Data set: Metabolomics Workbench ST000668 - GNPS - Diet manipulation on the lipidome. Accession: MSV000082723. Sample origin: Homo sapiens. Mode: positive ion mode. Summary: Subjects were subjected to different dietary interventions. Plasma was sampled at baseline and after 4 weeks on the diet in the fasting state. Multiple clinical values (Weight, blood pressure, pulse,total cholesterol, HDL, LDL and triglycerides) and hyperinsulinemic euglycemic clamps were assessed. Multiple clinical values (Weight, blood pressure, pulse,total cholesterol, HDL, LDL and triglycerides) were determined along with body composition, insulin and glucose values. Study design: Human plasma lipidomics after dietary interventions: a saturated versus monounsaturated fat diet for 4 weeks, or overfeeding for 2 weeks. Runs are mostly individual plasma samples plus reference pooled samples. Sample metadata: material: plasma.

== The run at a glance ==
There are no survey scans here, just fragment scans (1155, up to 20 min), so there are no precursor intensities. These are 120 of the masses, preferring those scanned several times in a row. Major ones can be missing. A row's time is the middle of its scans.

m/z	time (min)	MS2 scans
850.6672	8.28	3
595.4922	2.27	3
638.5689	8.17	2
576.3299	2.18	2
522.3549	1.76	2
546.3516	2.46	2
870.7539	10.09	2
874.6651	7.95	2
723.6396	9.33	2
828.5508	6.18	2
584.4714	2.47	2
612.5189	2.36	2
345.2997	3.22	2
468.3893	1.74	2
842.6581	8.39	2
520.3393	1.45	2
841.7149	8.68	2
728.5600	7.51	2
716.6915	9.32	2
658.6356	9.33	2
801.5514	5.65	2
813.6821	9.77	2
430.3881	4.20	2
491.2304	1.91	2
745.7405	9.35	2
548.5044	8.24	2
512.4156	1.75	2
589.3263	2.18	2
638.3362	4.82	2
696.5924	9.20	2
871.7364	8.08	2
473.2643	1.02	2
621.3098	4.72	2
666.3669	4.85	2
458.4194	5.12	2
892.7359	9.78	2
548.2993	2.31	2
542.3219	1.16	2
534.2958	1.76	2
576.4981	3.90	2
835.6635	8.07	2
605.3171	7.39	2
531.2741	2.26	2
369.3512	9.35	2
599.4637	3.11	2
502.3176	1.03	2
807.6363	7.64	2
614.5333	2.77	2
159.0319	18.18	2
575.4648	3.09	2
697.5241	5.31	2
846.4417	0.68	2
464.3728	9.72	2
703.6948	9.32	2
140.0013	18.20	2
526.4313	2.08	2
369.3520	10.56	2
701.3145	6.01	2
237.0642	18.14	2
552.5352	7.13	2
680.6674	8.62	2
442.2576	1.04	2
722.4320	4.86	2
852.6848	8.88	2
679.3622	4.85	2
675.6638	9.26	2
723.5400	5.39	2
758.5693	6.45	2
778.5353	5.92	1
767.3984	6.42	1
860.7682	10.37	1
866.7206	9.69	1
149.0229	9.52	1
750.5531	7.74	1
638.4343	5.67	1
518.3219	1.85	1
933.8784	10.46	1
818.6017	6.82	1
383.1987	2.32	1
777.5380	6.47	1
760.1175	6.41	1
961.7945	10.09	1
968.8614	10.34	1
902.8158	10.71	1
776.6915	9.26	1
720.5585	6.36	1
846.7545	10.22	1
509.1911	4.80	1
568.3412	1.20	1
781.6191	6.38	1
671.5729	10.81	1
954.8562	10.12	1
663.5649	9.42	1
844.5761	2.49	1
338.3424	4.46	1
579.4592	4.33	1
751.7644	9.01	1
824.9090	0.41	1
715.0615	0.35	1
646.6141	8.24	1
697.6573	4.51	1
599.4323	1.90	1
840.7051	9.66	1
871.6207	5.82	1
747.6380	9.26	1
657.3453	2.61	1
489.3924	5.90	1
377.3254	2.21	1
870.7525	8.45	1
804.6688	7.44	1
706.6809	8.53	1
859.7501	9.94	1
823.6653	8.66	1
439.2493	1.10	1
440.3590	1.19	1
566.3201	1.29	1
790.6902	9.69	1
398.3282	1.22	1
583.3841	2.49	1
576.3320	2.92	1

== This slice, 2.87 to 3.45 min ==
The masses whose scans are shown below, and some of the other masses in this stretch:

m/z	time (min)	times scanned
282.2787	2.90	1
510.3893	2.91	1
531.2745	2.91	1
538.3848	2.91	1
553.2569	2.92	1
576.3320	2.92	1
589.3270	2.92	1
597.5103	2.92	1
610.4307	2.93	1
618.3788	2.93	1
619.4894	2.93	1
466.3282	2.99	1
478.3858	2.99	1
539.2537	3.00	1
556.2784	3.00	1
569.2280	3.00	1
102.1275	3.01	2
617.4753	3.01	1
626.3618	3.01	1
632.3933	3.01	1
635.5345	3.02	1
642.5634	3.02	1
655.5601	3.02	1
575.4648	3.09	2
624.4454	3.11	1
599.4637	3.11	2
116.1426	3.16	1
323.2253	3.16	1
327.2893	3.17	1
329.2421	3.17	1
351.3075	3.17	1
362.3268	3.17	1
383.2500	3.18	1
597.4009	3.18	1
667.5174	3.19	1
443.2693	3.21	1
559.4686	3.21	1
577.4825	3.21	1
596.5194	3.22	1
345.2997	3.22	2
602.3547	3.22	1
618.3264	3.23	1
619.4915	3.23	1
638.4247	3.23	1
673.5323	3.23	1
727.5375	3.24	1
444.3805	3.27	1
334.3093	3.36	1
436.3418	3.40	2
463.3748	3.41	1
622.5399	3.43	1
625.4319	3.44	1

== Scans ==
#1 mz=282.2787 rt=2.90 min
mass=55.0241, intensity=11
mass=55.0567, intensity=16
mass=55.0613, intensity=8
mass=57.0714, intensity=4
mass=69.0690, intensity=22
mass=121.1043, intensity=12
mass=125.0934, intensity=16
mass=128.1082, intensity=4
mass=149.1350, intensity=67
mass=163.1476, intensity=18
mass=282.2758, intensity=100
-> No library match. No formula scored well. Low-mass fragments fit 69.0690 C5H9+.

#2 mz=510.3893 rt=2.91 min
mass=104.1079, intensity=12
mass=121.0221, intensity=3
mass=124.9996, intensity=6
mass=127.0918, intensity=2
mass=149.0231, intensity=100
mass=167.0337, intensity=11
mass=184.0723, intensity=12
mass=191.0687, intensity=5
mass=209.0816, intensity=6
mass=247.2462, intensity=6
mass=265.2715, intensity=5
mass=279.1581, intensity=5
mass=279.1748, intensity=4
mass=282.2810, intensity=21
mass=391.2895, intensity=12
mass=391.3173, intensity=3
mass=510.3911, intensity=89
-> Tentative composition C26H57NO6P+. A better scan would help confirm this.

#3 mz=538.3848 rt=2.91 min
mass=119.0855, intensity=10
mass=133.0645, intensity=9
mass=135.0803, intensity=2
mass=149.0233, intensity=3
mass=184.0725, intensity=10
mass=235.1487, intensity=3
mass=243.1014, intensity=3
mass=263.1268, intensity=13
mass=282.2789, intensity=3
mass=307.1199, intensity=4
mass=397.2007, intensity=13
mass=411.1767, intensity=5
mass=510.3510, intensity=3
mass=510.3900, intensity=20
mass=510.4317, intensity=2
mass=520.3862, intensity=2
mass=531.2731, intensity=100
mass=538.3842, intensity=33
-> The ion is C27H57NO7P+. Much of the strong signal is not assigned to this ion.

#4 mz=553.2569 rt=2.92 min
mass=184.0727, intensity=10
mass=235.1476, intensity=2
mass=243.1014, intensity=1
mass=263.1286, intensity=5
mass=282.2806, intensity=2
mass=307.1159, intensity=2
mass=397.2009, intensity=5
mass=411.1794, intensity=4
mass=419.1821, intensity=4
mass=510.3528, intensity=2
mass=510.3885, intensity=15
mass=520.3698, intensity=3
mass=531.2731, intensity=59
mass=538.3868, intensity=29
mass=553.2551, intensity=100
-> Tentative composition C33H38NaO6+. This ion alone may not settle the call. Much of the strong signal is not assigned to this ion.

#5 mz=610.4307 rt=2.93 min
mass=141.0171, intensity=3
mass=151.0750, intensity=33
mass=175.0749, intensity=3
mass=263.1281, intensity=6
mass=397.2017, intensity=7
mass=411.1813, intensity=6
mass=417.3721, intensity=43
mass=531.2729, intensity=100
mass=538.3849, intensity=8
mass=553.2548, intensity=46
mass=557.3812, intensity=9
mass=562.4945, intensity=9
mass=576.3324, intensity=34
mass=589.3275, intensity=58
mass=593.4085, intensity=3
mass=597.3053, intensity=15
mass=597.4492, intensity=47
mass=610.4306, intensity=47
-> The ion is C34H60NO8+. A better scan would help confirm this. Much of the strong signal is not assigned to this ion.

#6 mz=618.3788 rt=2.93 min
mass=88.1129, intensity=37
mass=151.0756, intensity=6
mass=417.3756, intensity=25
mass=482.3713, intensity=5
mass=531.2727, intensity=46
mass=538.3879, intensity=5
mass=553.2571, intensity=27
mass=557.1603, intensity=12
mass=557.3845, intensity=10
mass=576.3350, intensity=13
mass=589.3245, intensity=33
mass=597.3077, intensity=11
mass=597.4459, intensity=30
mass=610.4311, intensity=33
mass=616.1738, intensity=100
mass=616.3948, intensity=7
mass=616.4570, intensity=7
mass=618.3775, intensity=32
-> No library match. No formula scored well. Losses from the precursor: C3H6 to 576.3350. Low-mass fragments fit 88.1129 C5H14N+.

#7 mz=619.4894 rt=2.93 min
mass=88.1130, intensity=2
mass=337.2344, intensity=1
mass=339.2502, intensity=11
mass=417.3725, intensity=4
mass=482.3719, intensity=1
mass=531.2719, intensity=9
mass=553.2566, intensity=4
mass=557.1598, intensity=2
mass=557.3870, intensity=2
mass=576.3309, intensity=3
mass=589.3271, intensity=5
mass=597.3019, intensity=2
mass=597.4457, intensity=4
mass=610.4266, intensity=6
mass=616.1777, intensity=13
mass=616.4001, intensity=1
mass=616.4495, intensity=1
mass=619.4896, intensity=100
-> The ion is C36H68NaO6+. This ion alone may not settle the call.

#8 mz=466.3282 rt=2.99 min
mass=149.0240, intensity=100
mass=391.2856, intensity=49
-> C23H49NO6P+; most likely C23H48NO6P as [M+H]+. No structure assigned. A better scan would help confirm this. Estimated probability 0.83.
Peaks: 149.0240 = C8H5O3+

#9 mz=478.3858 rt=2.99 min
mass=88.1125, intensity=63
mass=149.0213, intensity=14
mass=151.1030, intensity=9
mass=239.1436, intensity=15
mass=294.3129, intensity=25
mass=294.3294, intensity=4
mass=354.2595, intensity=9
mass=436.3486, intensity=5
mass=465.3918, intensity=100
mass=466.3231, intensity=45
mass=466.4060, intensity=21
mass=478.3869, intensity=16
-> Tentative composition C29H52NO4+. A better scan would help confirm this. Much of the strong signal is not assigned to this ion.

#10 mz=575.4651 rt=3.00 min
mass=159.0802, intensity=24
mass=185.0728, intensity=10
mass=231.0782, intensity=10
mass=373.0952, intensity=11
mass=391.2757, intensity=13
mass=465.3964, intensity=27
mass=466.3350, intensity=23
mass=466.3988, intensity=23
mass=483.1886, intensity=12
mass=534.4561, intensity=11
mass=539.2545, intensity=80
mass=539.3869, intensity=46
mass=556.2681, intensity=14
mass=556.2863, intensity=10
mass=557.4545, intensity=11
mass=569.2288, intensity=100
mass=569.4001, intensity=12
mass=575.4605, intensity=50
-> Tentative composition C36H63O5+. A better scan would help confirm this. Much of the strong signal is not assigned to this ion.

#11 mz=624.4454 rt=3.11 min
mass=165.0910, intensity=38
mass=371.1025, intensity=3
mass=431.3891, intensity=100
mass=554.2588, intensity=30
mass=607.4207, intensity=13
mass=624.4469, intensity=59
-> C35H62NO8+; most likely C35H58O8 as [M+NH4]+. No structure assigned. Estimated probability 0.98. Likely class: Prenol lipids.
Structure candidates for C35H58O8 [M+NH4]+, most likely first: Cc1c(C)c2c(c(C)c1OC1OC(C(=O)O)C(O)C(O)C1O)CCC(C)(CCCC(C)CCCC(C)CCCC(C)C)O2 (in silico) 23%; something else 77%
Peaks: 165.0910 = C10H13O2+; 431.3891 = C29H51O2+; 607.4207 = C35H59O8+ (NH3 lost); 624.4469 = C35H62NO8+ (precursor)

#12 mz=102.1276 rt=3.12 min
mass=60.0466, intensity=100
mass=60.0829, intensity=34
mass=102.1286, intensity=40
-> Tentative composition C6H16N+. Much of the strong signal is not assigned to this ion.

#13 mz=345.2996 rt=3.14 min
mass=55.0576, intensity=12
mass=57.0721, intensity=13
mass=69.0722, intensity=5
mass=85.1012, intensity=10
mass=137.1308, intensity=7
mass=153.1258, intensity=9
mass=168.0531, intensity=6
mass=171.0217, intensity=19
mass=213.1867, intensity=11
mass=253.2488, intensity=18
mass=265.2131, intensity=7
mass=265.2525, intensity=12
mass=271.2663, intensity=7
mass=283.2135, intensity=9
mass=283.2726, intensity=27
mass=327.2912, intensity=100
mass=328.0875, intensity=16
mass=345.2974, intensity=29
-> A weak lead: MG 17:0, C20H40O4, [M+H]+. Estimated probability 0.51.
Peaks: 85.1012 = C6H13+; 265.2525 = C18H33O+; 327.2912 = C20H39O3+ (H2O lost); 345.2974 = C20H41O4+ (precursor)

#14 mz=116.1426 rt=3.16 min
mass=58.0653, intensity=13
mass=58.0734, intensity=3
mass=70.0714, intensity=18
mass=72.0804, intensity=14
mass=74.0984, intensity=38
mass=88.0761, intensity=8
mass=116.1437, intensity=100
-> The ion is C7H18N+. A better scan would help confirm this.

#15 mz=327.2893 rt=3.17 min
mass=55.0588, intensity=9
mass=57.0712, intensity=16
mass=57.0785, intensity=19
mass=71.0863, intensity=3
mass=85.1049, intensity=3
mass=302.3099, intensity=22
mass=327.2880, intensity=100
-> Tentative composition C20H39O3+. A better scan would help confirm this.

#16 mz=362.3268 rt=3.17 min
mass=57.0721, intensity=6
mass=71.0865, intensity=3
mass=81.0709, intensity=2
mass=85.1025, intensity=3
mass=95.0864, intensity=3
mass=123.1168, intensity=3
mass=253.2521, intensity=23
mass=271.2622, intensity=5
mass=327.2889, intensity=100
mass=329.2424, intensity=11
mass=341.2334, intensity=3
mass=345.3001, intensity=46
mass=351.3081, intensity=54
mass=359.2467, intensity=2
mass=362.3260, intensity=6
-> Appears at about the same time as scan 13, and the two masses fit one molecule, C20H40O4, as [M+H]+ there and [M+NH4]+ here. Probably MG 17:0, C20H40O4, as [M+NH4]+. Estimated probability 0.80.
Peaks: 253.2521 = C17H33O+; 271.2622 = C17H35O2+ (C3H9NO2 lost); 327.2889 = C20H39O3+ (H2O + NH3 lost); 345.3001 = C20H41O4+ (NH3 lost); 362.3260 = C20H44NO4+ (precursor)

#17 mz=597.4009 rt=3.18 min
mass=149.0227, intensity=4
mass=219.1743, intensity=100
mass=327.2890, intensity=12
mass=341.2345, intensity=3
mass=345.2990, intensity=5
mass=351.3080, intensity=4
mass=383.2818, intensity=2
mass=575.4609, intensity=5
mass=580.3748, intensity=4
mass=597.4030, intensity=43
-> Tentatively Cn1c(=O)n(Cc2cc(C(C)(C)C)c(O)c(C(C)(C)C)c2)c(=O)n(Cc2cc(C(C)(C)C)c(O)c(C(C)(C)C)c2)c1=O (C34H49N3O5, [M+NH4]+). A better scan would help confirm this. Estimated probability 0.58.
Structure candidates for C34H49N3O5 [M+NH4]+, most likely first: Cn1c(=O)n(Cc2cc(C(C)(C)C)c(O)c(C(C)(C)C)c2)c(=O)n(Cc2cc(C(C)(C)C)c(O)c(C(C)(C)C)c2)c1=O 58%; something else 42%
Peaks: 219.1743 = C15H23O+; 327.2890 = C20H39O3+; 345.2990 = C20H41O4+; 597.4030 = C34H53N4O5+ (precursor)

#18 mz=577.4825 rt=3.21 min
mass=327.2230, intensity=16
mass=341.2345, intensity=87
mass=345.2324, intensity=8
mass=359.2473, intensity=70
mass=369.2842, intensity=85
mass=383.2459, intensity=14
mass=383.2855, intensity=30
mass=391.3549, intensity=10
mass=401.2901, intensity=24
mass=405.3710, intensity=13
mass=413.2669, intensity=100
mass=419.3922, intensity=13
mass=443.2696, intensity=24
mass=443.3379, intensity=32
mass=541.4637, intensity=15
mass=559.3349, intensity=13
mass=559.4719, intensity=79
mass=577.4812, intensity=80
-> Tentative composition C36H65O5+. Much of the strong signal is not assigned to this ion.

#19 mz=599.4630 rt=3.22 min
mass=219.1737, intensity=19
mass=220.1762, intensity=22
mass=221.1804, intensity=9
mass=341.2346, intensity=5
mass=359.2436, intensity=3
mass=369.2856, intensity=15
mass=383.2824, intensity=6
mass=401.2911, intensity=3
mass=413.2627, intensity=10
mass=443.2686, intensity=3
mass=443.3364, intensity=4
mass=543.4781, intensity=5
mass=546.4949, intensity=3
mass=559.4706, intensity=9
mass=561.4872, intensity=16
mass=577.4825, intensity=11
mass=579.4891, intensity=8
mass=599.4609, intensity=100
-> Tentative composition C36H64NaO5+. This ion alone may not settle the call.

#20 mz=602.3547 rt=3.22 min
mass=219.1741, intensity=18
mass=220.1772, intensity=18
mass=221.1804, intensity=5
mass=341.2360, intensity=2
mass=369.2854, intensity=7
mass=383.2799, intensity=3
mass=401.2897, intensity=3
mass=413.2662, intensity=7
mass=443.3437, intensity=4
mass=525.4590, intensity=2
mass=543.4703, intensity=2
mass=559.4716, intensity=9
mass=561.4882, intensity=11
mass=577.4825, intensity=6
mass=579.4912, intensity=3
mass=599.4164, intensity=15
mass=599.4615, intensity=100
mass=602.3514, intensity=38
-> Comes out with scan 17, and together they fit one molecule, C34H49N3O5, as [M+NH4]+ there and [M+Na]+ here. So this ion is probably C34H49N3NaO5+.

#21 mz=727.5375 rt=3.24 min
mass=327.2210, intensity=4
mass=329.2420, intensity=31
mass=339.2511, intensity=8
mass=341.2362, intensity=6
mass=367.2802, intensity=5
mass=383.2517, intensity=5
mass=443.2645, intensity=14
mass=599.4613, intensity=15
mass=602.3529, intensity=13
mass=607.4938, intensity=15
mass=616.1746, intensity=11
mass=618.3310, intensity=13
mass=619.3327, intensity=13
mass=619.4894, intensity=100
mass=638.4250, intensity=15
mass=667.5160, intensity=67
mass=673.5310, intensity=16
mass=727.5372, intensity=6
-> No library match. Ranked ion formulas (unconfirmed): C40H76N2O7P+ 0.14. Losses from the precursor: C2H4O2 to 667.5160.

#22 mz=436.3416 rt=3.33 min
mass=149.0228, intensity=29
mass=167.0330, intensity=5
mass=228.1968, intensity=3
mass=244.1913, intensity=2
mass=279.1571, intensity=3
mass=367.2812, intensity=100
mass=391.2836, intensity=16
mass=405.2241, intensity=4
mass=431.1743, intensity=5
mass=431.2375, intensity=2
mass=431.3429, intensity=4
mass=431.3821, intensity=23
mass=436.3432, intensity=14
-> The ion is C26H46NO4+. A better scan would help confirm this.

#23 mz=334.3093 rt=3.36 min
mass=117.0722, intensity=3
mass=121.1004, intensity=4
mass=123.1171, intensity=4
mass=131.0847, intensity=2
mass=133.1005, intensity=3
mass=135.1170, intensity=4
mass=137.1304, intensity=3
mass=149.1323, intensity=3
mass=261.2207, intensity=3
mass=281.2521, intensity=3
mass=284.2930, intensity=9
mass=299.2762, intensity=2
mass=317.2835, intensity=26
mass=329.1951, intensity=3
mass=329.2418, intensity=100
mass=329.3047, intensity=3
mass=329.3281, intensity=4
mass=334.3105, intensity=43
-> The ion is C22H40NO+. A better scan would help confirm this. Much of the strong signal is not assigned to this ion.

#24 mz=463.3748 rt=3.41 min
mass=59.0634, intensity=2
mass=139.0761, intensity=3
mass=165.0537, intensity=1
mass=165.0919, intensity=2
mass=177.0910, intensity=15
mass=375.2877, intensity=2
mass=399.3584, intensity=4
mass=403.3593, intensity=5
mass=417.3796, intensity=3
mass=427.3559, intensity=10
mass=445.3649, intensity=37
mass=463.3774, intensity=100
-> C29H51O4+; most likely C29H50O4 as [M+H]+. No structure assigned. Estimated probability 0.86.
Structure candidates for C29H50O4 [M+H]+, most likely first: CC1=C(C)C(=O)C2(CCC(C)(O)CCCC(C)CCCC(C)CCCC(C)C)OC2(C)C1=O 12%; Alpha-Tocospiro A, CC(=O)C1(O)C(C)=C(C)C(=O)C12CCC(C)(CCCC(C)CCCC(C)CCCC(C)C)O2 11%; CC1=C(CCC(C)(O)CCCC(C)CCCC(C)CCCC(C)C)C(=O)C2(C)OC2(C)C1=O 11%; CC(=O)C12OC(C)(CCCC(C)CCCC(C)CCCC(C)C)CCC1(O)C(=O)C(C)=C2C 5%; CC1=C2CCC(C)(CCCC(C)CCCC(C)CCCC(C)C)OC23OC3(C)C(C)(O)C1=O 3%; something else 58%
Peaks: 139.0761 = C8H11O2+; 165.0919 = C10H13O2+; 177.0910 = C11H13O2+; 375.2877 = C24H39O3+ (C5H12O lost); 403.3593 = C27H47O2+ (C2H4O2 lost); 427.3559 = C29H47O2+ (2 H2O lost); 445.3649 = C29H49O3+ (H2O lost); 463.3774 = C29H51O4+ (precursor)

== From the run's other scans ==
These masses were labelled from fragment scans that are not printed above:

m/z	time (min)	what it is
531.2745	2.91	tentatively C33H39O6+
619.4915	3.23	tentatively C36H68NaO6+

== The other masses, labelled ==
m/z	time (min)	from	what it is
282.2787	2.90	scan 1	unknown
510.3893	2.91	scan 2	tentatively C26H57NO6P+
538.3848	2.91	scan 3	probably C27H57NO7P+ (the spectrum may be mixed)
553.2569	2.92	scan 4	tentatively C33H38NaO6+ (the spectrum may be mixed)
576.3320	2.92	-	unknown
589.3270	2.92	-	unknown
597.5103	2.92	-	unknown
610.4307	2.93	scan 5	probably C34H60NO8+ (the spectrum may be mixed)
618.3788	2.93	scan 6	unknown
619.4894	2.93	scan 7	probably C36H68NaO6+
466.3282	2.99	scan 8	probably C23H48NO6P [M+H]+
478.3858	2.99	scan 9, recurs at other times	tentatively C29H52NO4+ (the spectrum may be mixed) (perhaps background, or a peak's tail)
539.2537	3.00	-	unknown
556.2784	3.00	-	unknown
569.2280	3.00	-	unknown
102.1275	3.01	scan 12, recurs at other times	tentatively C6H16N+ (the spectrum may be mixed) (perhaps background, or a peak's tail)
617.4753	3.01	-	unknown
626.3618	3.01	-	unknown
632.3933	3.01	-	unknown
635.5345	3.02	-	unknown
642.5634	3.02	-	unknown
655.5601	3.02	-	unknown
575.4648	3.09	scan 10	tentatively C36H63O5+ (the spectrum may be mixed)
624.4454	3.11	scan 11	probably C35H58O8 [M+NH4]+
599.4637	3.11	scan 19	tentatively C36H64NaO5+
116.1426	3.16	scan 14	probably C7H18N+
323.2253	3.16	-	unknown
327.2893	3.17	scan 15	tentatively C20H39O3+
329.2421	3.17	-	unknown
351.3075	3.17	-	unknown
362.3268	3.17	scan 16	likely MG 17:0, C20H40O4 [M+NH4]+
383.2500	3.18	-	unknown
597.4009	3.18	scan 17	tentatively Cn1c(=O)n(Cc2cc(C(C)(C)C)c(O)c(C(C)(C)C)c2)c(=O)n(Cc2cc(C(C)(C)C)c(O)c(C(C)(C)C)c2)c1=O, C34H49N3O5 [M+NH4]+, usually a lab contaminant
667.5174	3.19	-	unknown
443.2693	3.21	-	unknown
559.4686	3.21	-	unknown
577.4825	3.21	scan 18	tentatively C36H65O5+ (the spectrum may be mixed)
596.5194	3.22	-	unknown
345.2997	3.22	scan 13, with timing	probably [M+H]+ of the molecule that gives 362.3268 (likely MG 17:0)
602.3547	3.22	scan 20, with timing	probably [M+Na]+ of the molecule that gives 597.4009 (C34H49N3O5), usually a lab contaminant
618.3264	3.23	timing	probably [M+K]+ of the molecule that gives 597.4009 (C34H49N3O5), usually a lab contaminant
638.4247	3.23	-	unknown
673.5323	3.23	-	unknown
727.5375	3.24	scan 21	unknown
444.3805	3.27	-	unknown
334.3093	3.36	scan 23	probably C22H40NO+ (the spectrum may be mixed)
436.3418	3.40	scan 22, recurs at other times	probably C26H46NO4+ (perhaps background, or a peak's tail)
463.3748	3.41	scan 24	probably C29H50O4 [M+H]+
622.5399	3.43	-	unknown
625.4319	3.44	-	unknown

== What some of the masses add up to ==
- At 3.17 min, 2 masses probably come from one molecule, likely MG 17:0 (C20H40O4): 362.3268 [M+NH4]+ and 345.2997 [M+H]+.
- At 3.18 min, 3 masses probably come from one molecule, tentatively Cn1c(=O)n(Cc2cc(C(C)(C)C)c(O)c(C(C)(C)C)c2)c(=O)n(Cc2cc(C(C)(C)C)c(O)c(C(C)(C)C)c2)c1=O (C34H49N3O5), usually a lab contaminant: 597.4009 [M+NH4]+, 602.3547 [M+Na]+ and 618.3264 [M+K]+.